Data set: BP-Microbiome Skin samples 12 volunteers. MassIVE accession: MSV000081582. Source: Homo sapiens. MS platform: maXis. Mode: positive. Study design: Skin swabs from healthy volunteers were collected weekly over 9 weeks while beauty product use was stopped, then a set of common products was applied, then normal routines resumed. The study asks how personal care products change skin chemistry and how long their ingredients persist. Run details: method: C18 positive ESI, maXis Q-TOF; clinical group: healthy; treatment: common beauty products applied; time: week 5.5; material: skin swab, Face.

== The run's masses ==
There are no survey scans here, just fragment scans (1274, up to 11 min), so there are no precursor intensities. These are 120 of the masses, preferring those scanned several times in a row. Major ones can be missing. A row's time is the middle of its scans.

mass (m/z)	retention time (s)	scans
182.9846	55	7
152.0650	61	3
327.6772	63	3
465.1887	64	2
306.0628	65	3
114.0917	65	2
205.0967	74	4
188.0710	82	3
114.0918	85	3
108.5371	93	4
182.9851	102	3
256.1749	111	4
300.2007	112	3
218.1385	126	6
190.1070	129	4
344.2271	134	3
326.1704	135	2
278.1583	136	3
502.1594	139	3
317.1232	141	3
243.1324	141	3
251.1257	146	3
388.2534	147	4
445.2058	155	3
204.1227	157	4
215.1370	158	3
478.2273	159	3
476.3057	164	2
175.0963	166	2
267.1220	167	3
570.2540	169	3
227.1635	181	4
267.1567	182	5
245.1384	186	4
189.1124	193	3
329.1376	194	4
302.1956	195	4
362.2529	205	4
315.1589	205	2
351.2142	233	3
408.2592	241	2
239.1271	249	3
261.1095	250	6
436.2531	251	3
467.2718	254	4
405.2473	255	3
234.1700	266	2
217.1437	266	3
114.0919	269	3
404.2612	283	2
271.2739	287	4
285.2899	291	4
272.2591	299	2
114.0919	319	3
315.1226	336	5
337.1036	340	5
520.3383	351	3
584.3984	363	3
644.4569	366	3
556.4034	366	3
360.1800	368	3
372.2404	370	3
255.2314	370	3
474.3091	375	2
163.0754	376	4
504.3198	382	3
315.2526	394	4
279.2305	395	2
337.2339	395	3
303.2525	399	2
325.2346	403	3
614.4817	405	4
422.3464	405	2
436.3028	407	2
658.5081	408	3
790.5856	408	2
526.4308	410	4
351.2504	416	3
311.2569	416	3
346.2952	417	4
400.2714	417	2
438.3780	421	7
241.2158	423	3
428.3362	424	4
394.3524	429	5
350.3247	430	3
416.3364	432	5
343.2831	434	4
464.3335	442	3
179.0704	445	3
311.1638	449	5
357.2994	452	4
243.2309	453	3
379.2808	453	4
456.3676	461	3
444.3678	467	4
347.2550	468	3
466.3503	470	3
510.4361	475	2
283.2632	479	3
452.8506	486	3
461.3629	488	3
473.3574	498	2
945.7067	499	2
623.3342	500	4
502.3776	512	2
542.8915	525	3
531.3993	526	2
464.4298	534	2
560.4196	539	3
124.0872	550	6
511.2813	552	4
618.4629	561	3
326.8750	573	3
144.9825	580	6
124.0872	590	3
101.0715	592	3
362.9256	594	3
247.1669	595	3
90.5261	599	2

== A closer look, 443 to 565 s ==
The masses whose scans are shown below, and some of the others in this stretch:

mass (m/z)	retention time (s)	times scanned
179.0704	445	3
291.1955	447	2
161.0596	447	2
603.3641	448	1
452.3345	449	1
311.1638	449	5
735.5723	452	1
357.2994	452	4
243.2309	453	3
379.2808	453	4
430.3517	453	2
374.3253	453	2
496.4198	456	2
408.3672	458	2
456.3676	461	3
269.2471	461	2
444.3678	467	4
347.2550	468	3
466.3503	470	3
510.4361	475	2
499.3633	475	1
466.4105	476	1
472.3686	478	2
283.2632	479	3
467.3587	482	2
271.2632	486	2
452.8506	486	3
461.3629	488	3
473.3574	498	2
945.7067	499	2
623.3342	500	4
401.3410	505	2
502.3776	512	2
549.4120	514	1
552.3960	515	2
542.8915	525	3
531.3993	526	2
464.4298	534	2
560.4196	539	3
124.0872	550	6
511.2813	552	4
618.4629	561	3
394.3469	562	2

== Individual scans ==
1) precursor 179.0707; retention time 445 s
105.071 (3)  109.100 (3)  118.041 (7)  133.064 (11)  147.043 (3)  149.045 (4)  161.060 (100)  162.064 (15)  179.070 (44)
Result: [M+H]+ of C10H10O3; a weak lead is 4-Methoxycinnamic acid, COc1ccc(C=CC(=O)O)cc1 or something close to it. A better scan would help confirm this. Confidence 0.57.
Chance of each structure for C10H10O3 [M+H]+:
  4-Methoxycinnamic acid, COc1ccc(C=CC(=O)O)cc1 32%
  other 68%
Peaks:
  133.064 C9H9O+ loss of CH2O2
  161.060 C10H9O2+ loss of H2O
  179.070 C10H11O3+ precursor

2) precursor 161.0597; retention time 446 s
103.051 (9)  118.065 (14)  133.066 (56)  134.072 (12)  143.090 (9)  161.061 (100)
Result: Comes out with scan 1, and the two masses fit one molecule, C10H10O3, as [M+H]+ there and [M+H-H2O]+ here. That would make the ion C10H9O2+.
Peaks:
  133.066 C9H9O+ loss of CO
  161.061 C10H9O2+ precursor

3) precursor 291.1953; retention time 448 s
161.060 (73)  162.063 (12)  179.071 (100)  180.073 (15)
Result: Best structure, with high confidence: Octinoxate, CCCCC(CC)COC(=O)C=Cc1ccc(OC)cc1 (C18H26O3, [M+H]+). Confidence 0.99. Class: Cinnamic acids and derivatives.
Chance of each structure for C18H26O3 [M+H]+:
  Octinoxate, CCCCC(CC)COC(=O)C=Cc1ccc(OC)cc1 99%
  other 1%
Peaks:
  161.060 C10H9O2+ loss of C8H18O
  179.071 C10H11O3+ loss of C8H16

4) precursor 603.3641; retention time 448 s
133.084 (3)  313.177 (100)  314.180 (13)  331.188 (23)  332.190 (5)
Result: Elutes with scan 3, and together they fit one molecule, C18H26O3, as [M+H]+ there and [2M+Na]+ here. Best structure, with high confidence: Octinoxate, CCCCC(CC)COC(=O)C=Cc1ccc(OC)cc1 (C18H26O3, [2M+Na]+). Confidence 0.93. Class: Cinnamic acids and derivatives. Another ion of the same compound would help confirm this.

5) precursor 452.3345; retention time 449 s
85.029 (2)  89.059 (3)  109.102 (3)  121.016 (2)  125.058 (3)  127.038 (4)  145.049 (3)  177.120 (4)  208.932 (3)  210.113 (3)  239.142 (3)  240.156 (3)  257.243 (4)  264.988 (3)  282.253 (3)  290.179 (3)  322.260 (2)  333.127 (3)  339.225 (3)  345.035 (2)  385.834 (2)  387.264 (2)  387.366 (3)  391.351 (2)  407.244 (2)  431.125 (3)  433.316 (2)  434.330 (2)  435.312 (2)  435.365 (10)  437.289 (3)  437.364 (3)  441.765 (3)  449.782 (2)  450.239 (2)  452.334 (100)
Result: Ion formula C24H47NNaO5+; adduct and structure open. Another ion of the same compound would help confirm this.

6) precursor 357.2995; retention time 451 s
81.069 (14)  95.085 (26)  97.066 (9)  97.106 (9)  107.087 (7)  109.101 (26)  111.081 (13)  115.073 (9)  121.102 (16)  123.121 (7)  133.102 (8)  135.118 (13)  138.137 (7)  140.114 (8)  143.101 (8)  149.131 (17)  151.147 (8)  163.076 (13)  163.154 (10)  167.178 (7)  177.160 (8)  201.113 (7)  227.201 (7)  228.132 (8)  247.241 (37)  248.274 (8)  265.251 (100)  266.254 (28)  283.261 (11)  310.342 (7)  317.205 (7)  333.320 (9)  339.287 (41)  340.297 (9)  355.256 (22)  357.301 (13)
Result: Level 3: C21H40O4 | [M+H]+ | MG 18:1 or isomer. Belongs to monoacylglycerol.
Peaks:
  81.069 C6H9+
  95.085 C7H11+
  97.066 C6H9O+
  109.101 C8H13+
  111.081 C7H11O+
  121.102 C9H13+
  135.118 C10H15+
  149.131 C11H17+
  151.147 C11H19+
  227.201 C14H27O2+ loss of C7H14O2
  247.241 C18H31+
  265.251 C18H33O+ loss of C3H8O3
  283.261 C18H35O2+ loss of C3H6O2
  339.287 C21H39O3+ loss of H2O
  357.301 C21H41O4+ precursor

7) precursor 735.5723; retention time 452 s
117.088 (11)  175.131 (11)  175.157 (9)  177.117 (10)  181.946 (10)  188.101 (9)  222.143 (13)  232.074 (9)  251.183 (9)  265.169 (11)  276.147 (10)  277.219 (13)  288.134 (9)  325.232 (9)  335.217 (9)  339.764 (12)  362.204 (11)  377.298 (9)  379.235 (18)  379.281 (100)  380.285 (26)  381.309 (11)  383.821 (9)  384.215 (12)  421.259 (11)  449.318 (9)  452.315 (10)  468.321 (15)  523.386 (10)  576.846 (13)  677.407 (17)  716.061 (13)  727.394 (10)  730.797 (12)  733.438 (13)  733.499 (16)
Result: Elutes with scan 6, and the two masses fit one molecule, C21H40O4, as [M+H]+ there and [2M+Na]+ here. So this ion is probably C42H80NaO8+.

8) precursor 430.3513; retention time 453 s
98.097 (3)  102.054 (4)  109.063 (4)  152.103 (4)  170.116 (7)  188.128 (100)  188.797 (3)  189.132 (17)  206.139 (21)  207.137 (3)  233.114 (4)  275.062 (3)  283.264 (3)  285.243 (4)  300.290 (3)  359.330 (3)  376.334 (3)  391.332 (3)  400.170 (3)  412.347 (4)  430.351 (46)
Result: Likely formula C24H47NO5 ([M+H]+, ion C24H48NO5+). Confidence 0.92. Class: Fatty Acyls.
Peaks:
  170.116 C9H16NO2+
  188.128 C9H18NO3+
  206.139 C9H20NO4+
  285.243 C17H33O3+ loss of C7H15NO2
  430.351 C24H48NO5+ precursor

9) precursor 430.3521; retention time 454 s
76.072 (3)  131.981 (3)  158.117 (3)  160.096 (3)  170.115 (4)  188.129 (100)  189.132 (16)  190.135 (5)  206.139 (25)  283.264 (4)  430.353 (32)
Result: Likely formula C24H47NO5 ([M+H]+, ion C24H48NO5+). Confidence 0.93. Class: Fatty Acyls.
Peaks:
  188.129 C9H18NO3+
  206.139 C9H20NO4+
  283.264 C18H35O2+ loss of C6H13NO3
  430.353 C24H48NO5+ precursor

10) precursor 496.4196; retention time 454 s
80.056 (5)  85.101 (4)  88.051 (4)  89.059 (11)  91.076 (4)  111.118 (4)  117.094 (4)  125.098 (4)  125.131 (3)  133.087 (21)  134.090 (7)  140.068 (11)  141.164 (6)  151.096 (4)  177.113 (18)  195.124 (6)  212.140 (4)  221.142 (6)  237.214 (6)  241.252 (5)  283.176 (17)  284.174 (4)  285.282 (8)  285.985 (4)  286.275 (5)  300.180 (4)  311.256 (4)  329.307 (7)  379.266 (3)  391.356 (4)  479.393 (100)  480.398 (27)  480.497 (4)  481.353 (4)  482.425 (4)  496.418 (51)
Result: Ion formula C26H58NO7+; adduct and structure open. Confidence 0.97. Class: Organooxygen compounds.
Peaks:
  141.164 C10H21+
  151.096 C6H15O4+
  241.252 C16H33O+
  283.176 C12H27O7+
  479.393 C26H55O7+ loss of NH3
  496.418 C26H58NO7+ precursor

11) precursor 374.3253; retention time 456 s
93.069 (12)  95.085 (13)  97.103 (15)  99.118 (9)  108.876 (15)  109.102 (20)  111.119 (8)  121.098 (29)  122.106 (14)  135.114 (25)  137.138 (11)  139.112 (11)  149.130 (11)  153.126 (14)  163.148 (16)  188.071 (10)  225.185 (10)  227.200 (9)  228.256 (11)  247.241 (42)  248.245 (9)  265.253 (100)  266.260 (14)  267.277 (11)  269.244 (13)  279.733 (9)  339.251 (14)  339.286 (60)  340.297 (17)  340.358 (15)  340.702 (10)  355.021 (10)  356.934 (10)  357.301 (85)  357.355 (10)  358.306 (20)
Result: Elutes with scan 6, and together they fit one molecule, C21H40O4, as [M+H]+ there and [M+NH4]+ here. Likely the lipid MG 18:1 (C21H40O4, [M+NH4]+). Confidence 0.87.
Peaks:
  93.069 C7H9+
  95.085 C7H11+
  109.102 C8H13+
  139.112 C9H15O+
  153.126 C10H17O+
  163.148 C12H19+
  227.200 C14H27O2+ loss of C7H17NO2
  247.241 C18H31+
  265.253 C18H33O+
  339.286 C21H39O3+ loss of H2O + NH3
  357.301 C21H41O4+ loss of NH3

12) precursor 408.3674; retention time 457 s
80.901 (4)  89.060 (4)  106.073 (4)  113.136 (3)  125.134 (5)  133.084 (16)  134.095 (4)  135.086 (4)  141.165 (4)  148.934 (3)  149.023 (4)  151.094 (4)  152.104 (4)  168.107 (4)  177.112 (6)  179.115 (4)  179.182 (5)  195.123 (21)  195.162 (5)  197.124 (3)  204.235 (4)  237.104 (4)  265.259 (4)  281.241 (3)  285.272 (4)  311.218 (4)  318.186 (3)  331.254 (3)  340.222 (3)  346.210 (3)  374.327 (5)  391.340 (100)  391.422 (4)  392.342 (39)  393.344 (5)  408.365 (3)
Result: Likely formula C22H46O5 ([M+NH4]+, ion C22H50NO5+). Confidence 0.93.
Chance of each structure for C22H46O5 [M+NH4]+:
  2-[2-[2-(2-tetradecoxyethoxy)ethoxy]ethoxy]ethanol, CCCCCCCCCCCCCCOCCOCCOCCOCCO 45%
  CCCCCCCCCCC(C)CCOCCOCCOCCOCCO (in silico) 3%
  other 52%
Peaks:
  125.134 C9H17+
  195.123 C8H19O5+
  374.327 C21H44NO4+
  391.340 C22H47O5+ loss of NH3
  408.365 C22H50NO5+ precursor

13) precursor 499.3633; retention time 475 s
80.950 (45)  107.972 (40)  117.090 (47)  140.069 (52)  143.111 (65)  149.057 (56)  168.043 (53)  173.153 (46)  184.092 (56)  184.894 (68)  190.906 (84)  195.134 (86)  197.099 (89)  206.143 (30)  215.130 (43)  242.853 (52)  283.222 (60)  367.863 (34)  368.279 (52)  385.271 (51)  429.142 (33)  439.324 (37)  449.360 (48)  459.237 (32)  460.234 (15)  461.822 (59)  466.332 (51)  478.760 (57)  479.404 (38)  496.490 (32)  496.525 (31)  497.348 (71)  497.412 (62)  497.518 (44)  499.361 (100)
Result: Tentative composition C26H52NaO7+. Another ion of the same compound would help confirm this. Some main peaks are unassigned, so the spectrum may be mixed.

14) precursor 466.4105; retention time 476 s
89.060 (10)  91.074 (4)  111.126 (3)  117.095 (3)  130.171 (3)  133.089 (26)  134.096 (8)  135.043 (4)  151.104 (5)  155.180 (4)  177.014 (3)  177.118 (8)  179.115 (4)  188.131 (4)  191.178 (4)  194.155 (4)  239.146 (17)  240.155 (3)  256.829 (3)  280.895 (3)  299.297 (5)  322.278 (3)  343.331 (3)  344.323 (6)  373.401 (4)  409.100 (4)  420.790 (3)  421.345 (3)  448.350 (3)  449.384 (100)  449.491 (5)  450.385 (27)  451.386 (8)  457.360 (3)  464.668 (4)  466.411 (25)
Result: Ion formula C25H56NO6+; adduct and structure open. Confidence 0.99. Class: Organooxygen compounds.
Peaks:
  91.074 C4H11O2+
  155.180 C11H23+
  191.178 C14H23+
  449.384 C25H53O6+ loss of NH3
  466.411 C25H56NO6+ precursor

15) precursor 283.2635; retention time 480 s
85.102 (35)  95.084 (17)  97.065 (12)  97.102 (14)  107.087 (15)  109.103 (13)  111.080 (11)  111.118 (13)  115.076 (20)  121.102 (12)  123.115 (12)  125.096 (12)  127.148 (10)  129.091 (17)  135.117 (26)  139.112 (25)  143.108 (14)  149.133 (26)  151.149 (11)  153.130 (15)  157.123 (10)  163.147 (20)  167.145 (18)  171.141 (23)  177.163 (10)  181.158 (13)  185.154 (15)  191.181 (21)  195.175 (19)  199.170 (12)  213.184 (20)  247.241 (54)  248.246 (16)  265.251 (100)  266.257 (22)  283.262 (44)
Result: Ion formula C18H35O2+; adduct and structure open. Confidence 1.00.
Peaks:
  85.102 C6H13+ loss of C12H22O2
  97.065 C6H9O+ loss of C12H26O
  97.102 C7H13+ loss of C11H22O2
  107.087 C8H11+
  111.080 C7H11O+ loss of C11H24O
  111.118 C8H15+ loss of C10H20O2
  115.076 C6H11O2+ loss of C12H24
  121.102 C9H13+
  125.096 C8H13O+ loss of C10H22O
  127.148 C9H19+ loss of C9H16O2
  129.091 C7H13O2+ loss of C11H22
  135.117 C10H15+
  139.112 C9H15O+ loss of C9H20O
  143.108 C8H15O2+ loss of C10H20
  149.133 C11H17+
  151.149 C11H19+ loss of C7H16O2
  157.123 C9H17O2+ loss of C9H18
  181.158 C12H21O+ loss of C6H14O
  185.154 C11H21O2+ loss of C7H14
  195.175 C13H23O+ loss of C5H12O
  199.170 C12H23O2+ loss of C6H12
  213.184 C13H25O2+ loss of C5H10
  247.241 C18H31+ loss of 2 H2O
  265.251 C18H33O+ loss of H2O
  283.262 C18H35O2+ precursor

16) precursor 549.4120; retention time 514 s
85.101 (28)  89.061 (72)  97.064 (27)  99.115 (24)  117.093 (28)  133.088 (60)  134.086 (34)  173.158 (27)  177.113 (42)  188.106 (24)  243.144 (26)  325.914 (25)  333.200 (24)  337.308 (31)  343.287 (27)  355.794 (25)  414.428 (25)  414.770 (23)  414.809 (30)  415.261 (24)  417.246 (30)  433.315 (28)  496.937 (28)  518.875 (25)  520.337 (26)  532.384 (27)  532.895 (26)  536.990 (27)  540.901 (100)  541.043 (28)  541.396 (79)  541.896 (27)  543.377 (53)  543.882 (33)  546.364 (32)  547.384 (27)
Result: Neutral losses: NH3 to 532.384. Fragments with one fitting formula: 99.115 C7H15+, 85.101 C6H13+.

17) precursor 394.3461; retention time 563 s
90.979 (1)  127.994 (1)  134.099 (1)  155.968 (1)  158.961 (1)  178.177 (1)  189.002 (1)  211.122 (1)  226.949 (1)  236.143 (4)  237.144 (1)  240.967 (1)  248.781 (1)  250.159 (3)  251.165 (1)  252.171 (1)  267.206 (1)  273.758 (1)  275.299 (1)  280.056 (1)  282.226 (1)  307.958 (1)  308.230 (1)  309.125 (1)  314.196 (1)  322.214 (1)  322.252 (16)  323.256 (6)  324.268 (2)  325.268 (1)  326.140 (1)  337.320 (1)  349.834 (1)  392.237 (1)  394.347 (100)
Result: Likely formula C28H43N ([M+H]+, ion C28H44N+). Confidence 0.93. Class: Benzene and substituted derivatives.
Chance of each structure for C28H43N [M+H]+:
  DODPA, CC(C)(C)CC(C)(C)c1ccc(Nc2ccc(C(C)(C)CC(C)(C)C)cc2)cc1 43%
  other 57%
Peaks:
  322.252 C23H32N+ loss of C5H12
  324.268 C23H34N+ loss of C5H10
  394.347 C28H44N+ precursor

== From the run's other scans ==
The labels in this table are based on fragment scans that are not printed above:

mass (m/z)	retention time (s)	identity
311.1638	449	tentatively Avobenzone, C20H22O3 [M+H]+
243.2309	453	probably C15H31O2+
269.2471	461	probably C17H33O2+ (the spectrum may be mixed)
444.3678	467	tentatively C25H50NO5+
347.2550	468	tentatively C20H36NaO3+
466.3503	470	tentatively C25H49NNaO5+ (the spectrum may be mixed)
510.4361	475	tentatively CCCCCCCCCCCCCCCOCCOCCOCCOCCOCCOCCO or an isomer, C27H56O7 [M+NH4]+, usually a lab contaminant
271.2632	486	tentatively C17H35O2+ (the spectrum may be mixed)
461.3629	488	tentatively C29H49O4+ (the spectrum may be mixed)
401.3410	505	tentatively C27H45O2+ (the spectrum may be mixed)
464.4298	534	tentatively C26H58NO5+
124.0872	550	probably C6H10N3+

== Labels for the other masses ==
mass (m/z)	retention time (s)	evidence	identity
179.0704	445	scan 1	tentatively 4-Methoxycinnamic acid or an isomer, C10H10O3 [M+H]+
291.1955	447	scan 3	Octinoxate, C18H26O3 [M+H]+, usually a lab contaminant
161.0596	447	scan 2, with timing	probably [M+H-H2O]+ of the molecule that gives 179.0704 (tentatively 4-Methoxycinnamic acid or an isomer)
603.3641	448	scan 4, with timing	probably [2M+Na]+ of the molecule that gives 291.1955 (Octinoxate), usually a lab contaminant
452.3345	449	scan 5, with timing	probably [M+Na]+ of the molecule that gives 430.3517 (C24H47NO5)
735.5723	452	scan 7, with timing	probably [2M+Na]+ of the molecule that gives 374.3253 (likely MG 18:1)
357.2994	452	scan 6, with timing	probably [M+H]+ of the molecule that gives 374.3253 (likely MG 18:1)
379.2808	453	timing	probably [M+Na]+ of the molecule that gives 374.3253 (likely MG 18:1)
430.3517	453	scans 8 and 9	probably C24H47NO5 [M+H]+
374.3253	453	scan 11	likely MG 18:1, C21H40O4 [M+NH4]+
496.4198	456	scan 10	C26H58NO7+
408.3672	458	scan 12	probably C22H46O5 [M+NH4]+
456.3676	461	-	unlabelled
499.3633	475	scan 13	tentatively C26H52NaO7+ (the spectrum may be mixed)
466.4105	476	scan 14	C25H56NO6+, in a PEG-type series, so probably a contaminant
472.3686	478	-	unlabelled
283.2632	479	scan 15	C18H35O2+
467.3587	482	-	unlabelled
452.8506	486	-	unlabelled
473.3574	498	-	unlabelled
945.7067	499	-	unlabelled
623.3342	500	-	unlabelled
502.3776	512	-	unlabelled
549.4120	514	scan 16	unlabelled
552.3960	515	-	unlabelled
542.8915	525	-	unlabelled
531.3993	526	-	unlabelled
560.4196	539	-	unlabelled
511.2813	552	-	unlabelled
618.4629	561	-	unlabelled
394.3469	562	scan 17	probably C28H43N [M+H]+

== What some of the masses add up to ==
- At 445 s, 2 masses probably come from one molecule, tentatively 4-Methoxycinnamic acid or an isomer (C10H10O3): 179.0704 [M+H]+ and 161.0596 [M+H-H2O]+.
- At 447 s, 2 masses probably come from one molecule, Octinoxate (C18H26O3), usually a lab contaminant: 291.1955 [M+H]+ and 603.3641 [2M+Na]+.
- At 453 s, 2 masses probably come from one molecule, C24H47NO5: 430.3517 [M+H]+ and 452.3345 [M+Na]+.
- At 453 s, 4 masses probably come from one molecule, likely MG 18:1 (C21H40O4): 374.3253 [M+NH4]+, 357.2994 [M+H]+, 379.2808 [M+Na]+ and 735.5723 [2M+Na]+.